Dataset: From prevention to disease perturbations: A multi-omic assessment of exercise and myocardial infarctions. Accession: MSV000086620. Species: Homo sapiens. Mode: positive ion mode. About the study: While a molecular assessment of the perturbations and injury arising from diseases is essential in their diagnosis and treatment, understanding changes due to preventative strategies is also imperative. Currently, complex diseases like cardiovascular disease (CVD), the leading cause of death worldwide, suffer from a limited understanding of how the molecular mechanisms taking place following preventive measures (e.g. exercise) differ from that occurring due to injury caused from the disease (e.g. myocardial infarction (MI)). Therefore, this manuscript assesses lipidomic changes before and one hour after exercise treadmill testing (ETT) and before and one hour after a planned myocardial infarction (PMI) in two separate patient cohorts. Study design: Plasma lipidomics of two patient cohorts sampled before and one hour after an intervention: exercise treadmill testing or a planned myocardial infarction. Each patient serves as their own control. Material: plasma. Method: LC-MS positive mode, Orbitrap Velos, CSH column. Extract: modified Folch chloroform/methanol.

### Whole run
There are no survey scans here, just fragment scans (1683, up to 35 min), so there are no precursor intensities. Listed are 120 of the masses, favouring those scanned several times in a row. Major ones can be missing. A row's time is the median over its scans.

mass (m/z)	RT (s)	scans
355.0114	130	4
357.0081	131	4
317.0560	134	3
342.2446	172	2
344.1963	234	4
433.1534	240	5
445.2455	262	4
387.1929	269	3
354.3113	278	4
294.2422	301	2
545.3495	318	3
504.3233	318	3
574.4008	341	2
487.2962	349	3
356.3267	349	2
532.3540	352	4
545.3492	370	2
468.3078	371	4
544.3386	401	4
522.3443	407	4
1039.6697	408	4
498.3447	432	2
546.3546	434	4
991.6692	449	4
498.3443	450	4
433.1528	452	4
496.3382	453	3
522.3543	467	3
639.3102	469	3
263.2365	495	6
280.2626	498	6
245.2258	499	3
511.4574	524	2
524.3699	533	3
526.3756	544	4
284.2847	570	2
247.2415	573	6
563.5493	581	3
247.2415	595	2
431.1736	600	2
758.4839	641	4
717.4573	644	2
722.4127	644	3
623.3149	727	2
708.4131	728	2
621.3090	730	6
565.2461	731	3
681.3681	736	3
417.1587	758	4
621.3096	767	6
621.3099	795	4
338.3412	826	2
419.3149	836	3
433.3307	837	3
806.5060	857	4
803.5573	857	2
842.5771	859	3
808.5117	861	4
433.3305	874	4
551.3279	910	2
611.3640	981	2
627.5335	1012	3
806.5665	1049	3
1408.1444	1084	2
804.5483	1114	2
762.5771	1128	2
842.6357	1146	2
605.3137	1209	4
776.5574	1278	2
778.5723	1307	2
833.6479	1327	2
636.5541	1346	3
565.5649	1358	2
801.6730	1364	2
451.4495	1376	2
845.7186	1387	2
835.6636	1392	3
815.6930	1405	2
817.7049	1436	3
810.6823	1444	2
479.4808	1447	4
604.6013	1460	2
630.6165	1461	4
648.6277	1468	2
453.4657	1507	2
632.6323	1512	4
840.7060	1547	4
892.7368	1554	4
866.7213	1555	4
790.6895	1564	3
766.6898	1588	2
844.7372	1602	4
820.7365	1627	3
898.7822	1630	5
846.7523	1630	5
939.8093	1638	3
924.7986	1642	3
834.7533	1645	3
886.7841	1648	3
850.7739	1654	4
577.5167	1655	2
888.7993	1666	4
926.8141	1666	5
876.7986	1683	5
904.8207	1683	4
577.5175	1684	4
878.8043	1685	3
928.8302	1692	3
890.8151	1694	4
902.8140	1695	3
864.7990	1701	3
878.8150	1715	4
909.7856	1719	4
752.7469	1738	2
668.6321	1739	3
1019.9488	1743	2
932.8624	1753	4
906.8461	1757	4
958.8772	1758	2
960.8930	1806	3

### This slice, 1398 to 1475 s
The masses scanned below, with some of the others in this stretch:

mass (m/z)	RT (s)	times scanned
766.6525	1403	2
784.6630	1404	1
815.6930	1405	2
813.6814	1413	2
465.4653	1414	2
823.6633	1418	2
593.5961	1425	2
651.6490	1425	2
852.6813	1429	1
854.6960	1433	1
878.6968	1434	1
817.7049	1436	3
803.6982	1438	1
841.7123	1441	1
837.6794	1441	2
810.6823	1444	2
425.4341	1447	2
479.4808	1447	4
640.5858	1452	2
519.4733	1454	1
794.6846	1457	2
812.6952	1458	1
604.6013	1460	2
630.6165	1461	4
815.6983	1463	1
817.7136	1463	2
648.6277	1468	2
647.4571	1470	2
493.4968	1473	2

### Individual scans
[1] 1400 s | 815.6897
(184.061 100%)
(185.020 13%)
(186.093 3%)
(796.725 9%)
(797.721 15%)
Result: Ion formula probably C47H94N2O6P+. What was isolated is the M+2 isotope of that ion.

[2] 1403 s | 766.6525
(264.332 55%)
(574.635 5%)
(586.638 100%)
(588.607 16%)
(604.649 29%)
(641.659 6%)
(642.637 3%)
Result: Composition C46H88NO7+; not identified further. A better scan would help confirm this.

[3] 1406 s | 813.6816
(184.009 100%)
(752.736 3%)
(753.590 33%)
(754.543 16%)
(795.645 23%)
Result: Composition C47H94N2O6P+; not identified further. A better scan would help confirm this.

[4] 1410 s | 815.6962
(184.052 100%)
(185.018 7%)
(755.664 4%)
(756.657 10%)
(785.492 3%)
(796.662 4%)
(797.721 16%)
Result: A weak lead: SM 42:1;O2, C47H95N2O6P, [M+H]+.

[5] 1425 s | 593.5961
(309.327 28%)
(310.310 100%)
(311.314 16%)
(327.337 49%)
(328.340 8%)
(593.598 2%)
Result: [M+H]+ of C38H76N2O2; probably CCCCCCCCCCCCCCCCCC(=O)NCCNC(=O)CCCCCCCCCCCCCCCCC or a near isomer.
Peak assignments:
  309.327 = C20H41N2+
  310.310 = C20H40NO+
  327.337 = C20H43N2O+
  593.598 = C38H77N2O2+ (precursor)

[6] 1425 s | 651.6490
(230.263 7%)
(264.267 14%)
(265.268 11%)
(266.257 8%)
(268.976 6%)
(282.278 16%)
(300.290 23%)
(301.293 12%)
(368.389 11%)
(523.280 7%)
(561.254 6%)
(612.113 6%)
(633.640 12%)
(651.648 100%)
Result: Likely inorganic or metal-containing ion. A better scan would help confirm this.

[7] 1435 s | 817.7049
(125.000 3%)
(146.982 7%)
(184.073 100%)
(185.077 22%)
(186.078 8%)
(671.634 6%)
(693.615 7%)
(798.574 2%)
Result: Ion formula probably C47H96N2O6P+. What was isolated is the M+2 isotope of that ion.

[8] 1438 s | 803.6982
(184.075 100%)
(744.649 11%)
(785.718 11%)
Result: C46H96N2O6P+; most likely C46H95N2O6P as [M+H]+. No structure assigned.
Peak assignments:
  184.075 = C12H10NO+

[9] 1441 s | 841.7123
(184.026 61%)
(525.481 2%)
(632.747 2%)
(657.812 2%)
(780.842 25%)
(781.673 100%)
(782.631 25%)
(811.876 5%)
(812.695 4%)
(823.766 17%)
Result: Ion formula probably C49H98N2O6P+. A better scan would help confirm this.

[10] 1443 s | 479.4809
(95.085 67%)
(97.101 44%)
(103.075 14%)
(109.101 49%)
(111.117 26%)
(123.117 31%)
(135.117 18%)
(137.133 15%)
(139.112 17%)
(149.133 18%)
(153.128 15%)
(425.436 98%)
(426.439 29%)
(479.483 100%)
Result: Ion formula probably C32H63O2+.
Peak assignments:
  95.085 = C7H11+
  97.101 = C7H13+
  103.075 = C5H11O2+
  109.101 = C8H13+
  111.117 = C8H15+
  123.117 = C9H15+
  135.117 = C10H15+
  137.133 = C10H17+
  139.112 = C9H15O+
  149.133 = C11H17+
  153.128 = C10H17O+
  425.436 = C28H57O2+ loss of C4H6
  479.483 = C32H63O2+ (precursor)

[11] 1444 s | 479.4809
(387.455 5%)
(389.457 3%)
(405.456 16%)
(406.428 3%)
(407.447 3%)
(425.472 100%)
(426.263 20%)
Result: Ion formula probably C32H63O2+. This ion alone may not settle the call.
Peak assignments:
  425.472 = C29H61O+ loss of C3H2O

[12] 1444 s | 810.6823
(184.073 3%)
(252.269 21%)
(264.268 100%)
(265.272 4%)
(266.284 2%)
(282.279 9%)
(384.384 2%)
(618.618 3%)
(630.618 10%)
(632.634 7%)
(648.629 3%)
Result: Lipid: HexCer 18:1;O2/24:1 (C48H91NO8, [M+H]+).
Peak assignments:
  252.269 = C17H34N+
  264.268 = C18H34N+
  282.279 = C18H36NO+
  630.618 = C42H80NO2+
  632.634 = C42H82NO2+

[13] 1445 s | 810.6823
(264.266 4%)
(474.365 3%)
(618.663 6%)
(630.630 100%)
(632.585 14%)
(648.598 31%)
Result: C48H92NO8+; most likely C48H91NO8 as [M+H]+. No structure assigned. A better scan would help confirm this.
Peak assignments:
  632.585 = C37H78NO6+

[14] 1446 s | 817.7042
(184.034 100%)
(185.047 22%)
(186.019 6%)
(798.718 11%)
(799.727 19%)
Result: Composition C47H96N2O6P+; not identified further. What was isolated is the M+2 isotope of that ion.

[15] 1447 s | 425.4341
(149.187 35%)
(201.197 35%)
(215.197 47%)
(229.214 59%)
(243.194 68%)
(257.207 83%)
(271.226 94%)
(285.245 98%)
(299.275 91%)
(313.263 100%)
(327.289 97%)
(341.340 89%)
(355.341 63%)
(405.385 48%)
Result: Ion formula probably C28H57O2+. Much of the strong signal is not assigned to this ion.

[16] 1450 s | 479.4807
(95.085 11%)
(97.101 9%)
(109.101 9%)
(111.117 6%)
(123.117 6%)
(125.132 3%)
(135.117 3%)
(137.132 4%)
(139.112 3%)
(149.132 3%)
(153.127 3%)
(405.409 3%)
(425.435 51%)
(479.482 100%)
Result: Ion formula probably C32H63O2+.
Peak assignments:
  95.085 = C7H11+
  97.101 = C7H13+
  109.101 = C8H13+
  111.117 = C8H15+
  123.117 = C9H15+
  125.132 = C9H17+
  135.117 = C10H15+
  137.132 = C10H17+
  139.112 = C9H15O+
  149.132 = C11H17+
  153.127 = C10H17O+
  405.409 = C28H53O+ loss of C4H10O
  425.435 = C28H57O2+ loss of C4H6
  479.482 = C32H63O2+ (precursor)

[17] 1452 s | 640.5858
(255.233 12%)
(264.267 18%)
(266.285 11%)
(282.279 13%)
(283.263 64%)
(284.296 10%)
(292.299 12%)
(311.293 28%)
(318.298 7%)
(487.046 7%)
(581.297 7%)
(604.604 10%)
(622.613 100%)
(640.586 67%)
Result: Ion formula probably C39H78NO5+. A better scan would help confirm this.
Peak assignments:
  255.233 = C16H31O2+
  266.285 = C18H36N+
  282.279 = C18H36NO+
  283.263 = C18H35O2+
  284.296 = C18H38NO+
  292.299 = C20H38N+
  311.293 = C20H39O2+
  640.586 = C39H78NO5+ (precursor)

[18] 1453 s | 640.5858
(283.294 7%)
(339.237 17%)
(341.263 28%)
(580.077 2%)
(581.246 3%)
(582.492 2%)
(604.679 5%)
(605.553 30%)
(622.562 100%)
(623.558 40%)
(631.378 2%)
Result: Ion formula probably C39H78NO5+.

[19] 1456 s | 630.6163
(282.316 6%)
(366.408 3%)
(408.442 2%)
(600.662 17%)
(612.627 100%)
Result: Composition C42H80NO2+; not identified further. A better scan would help confirm this. Much of the strong signal is not assigned to this ion.

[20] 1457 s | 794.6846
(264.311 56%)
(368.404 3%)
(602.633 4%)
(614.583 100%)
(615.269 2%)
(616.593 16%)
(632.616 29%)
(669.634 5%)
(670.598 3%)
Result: C48H92NO7+; most likely C48H93NO8 as [M+H-H2O]+. No structure assigned. Likely class: Sphingolipids. A better scan would help confirm this.
Peak assignments:
  616.593 = C45H76+•

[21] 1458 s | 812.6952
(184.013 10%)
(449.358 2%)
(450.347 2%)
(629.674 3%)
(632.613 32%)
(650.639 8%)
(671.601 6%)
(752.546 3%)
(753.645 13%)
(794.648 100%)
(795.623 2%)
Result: Ion formula probably C48H94NO8+. A better scan would help confirm this. Much of the strong signal is not assigned to this ion.

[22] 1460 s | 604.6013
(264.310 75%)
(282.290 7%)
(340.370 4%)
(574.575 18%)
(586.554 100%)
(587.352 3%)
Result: Composition C40H78NO2+; not identified further. A better scan would help confirm this. Much of the strong signal is not assigned to this ion.

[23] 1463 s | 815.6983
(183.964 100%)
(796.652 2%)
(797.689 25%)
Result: Ion formula probably C47H96N2O6P+. Much of the strong signal is not assigned to this ion.

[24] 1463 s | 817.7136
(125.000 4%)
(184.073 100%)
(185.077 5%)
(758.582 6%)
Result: SM 42:0;O2, C47H97N2O6P, [M+H]+; sphingomyelin by its class-specific fragments.
Peak assignments:
  184.073 = C5H15NO4P+

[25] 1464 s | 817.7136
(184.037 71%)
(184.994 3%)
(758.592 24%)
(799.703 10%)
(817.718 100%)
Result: C47H98N2O6P+; most likely C47H97N2O6P as [M+H]+. No structure assigned. A better scan would help confirm this.
Peak assignments:
  184.037 = C4H11NO5P+
  799.703 = C47H96N2O5P+ loss of H2O
  817.718 = C47H98N2O6P+ (precursor)

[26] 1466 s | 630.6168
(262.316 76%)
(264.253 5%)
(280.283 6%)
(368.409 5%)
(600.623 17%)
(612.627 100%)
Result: Composition C42H80NO2+; not identified further. A better scan would help confirm this. Much of the strong signal is not assigned to this ion.

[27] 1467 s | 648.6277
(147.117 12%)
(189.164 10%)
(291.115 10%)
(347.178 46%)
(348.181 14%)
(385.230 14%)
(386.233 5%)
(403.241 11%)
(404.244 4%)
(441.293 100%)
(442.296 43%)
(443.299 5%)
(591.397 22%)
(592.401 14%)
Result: Composition C42H82NO3+; not identified further. A better scan would help confirm this.

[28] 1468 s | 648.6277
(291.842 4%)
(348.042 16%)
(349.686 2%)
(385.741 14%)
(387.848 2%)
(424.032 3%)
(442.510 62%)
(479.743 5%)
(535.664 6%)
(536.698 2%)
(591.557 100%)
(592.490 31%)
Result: Composition C42H82NO3+; not identified further. A better scan would help confirm this.

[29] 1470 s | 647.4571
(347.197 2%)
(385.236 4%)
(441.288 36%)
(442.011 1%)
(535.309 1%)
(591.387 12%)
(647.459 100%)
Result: Composition C42H64O3P+; not identified further. A better scan would help confirm this.

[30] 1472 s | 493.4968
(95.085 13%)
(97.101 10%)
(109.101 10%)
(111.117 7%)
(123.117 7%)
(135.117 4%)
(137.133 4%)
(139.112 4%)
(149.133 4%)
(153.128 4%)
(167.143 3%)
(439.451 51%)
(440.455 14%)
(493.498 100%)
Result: Ion formula probably C33H65O2+. A better scan would help confirm this.
Peak assignments:
  95.085 = C7H11+
  97.101 = C7H13+
  109.101 = C8H13+
  111.117 = C8H15+
  123.117 = C9H15+
  135.117 = C10H15+
  137.133 = C10H17+
  139.112 = C9H15O+
  149.133 = C11H17+
  153.128 = C10H17O+
  167.143 = C11H19O+
  439.451 = C29H59O2+ loss of C4H6
  493.498 = C33H65O2+ (precursor)

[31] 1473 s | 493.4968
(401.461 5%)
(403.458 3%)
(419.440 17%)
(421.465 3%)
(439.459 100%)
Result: Ion formula probably C33H65O2+. A better scan would help confirm this.

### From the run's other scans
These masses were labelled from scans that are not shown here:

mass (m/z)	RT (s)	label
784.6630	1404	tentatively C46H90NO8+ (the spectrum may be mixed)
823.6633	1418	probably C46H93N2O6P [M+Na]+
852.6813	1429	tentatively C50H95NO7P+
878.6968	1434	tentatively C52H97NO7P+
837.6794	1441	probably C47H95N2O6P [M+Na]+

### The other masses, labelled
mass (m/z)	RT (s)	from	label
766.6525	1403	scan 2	probably C46H88NO7+
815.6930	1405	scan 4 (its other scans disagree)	tentatively SM 42:1;O2, C47H95N2O6P [M+H]+
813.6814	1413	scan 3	probably C47H94N2O6P+
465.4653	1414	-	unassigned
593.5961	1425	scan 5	likely CCCCCCCCCCCCCCCCCC(=O)NCCNC(=O)CCCCCCCCCCCCCCCCC or an isomer, C38H76N2O2 [M+H]+, usually a lab contaminant
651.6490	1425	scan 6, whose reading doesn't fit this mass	unassigned
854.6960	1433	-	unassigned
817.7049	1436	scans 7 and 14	perhaps an isotope peak of C47H96N2O6P+
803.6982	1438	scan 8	probably C46H95N2O6P [M+H]+
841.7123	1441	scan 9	tentatively C49H98N2O6P+
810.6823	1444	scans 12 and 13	HexCer 18:1;O2/24:1, C48H91NO8 [M+H]+
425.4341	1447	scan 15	tentatively C28H57O2+ (the spectrum may be mixed)
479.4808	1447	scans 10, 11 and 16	tentatively C32H63O2+
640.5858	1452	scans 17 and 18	tentatively C39H78NO5+
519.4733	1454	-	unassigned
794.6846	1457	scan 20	probably C48H93NO8 [M+H-H2O]+
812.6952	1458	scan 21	tentatively C48H94NO8+ (the spectrum may be mixed)
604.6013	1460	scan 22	probably C40H78NO2+ (the spectrum may be mixed)
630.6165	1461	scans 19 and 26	probably C42H80NO2+ (the spectrum may be mixed)
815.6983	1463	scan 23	tentatively C47H96N2O6P+ (the spectrum may be mixed)
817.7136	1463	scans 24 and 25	SM 42:0;O2, C47H97N2O6P [M+H]+
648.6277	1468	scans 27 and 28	probably C42H82NO3+
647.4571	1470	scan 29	probably C42H64O3P+
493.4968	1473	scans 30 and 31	tentatively C33H65O2+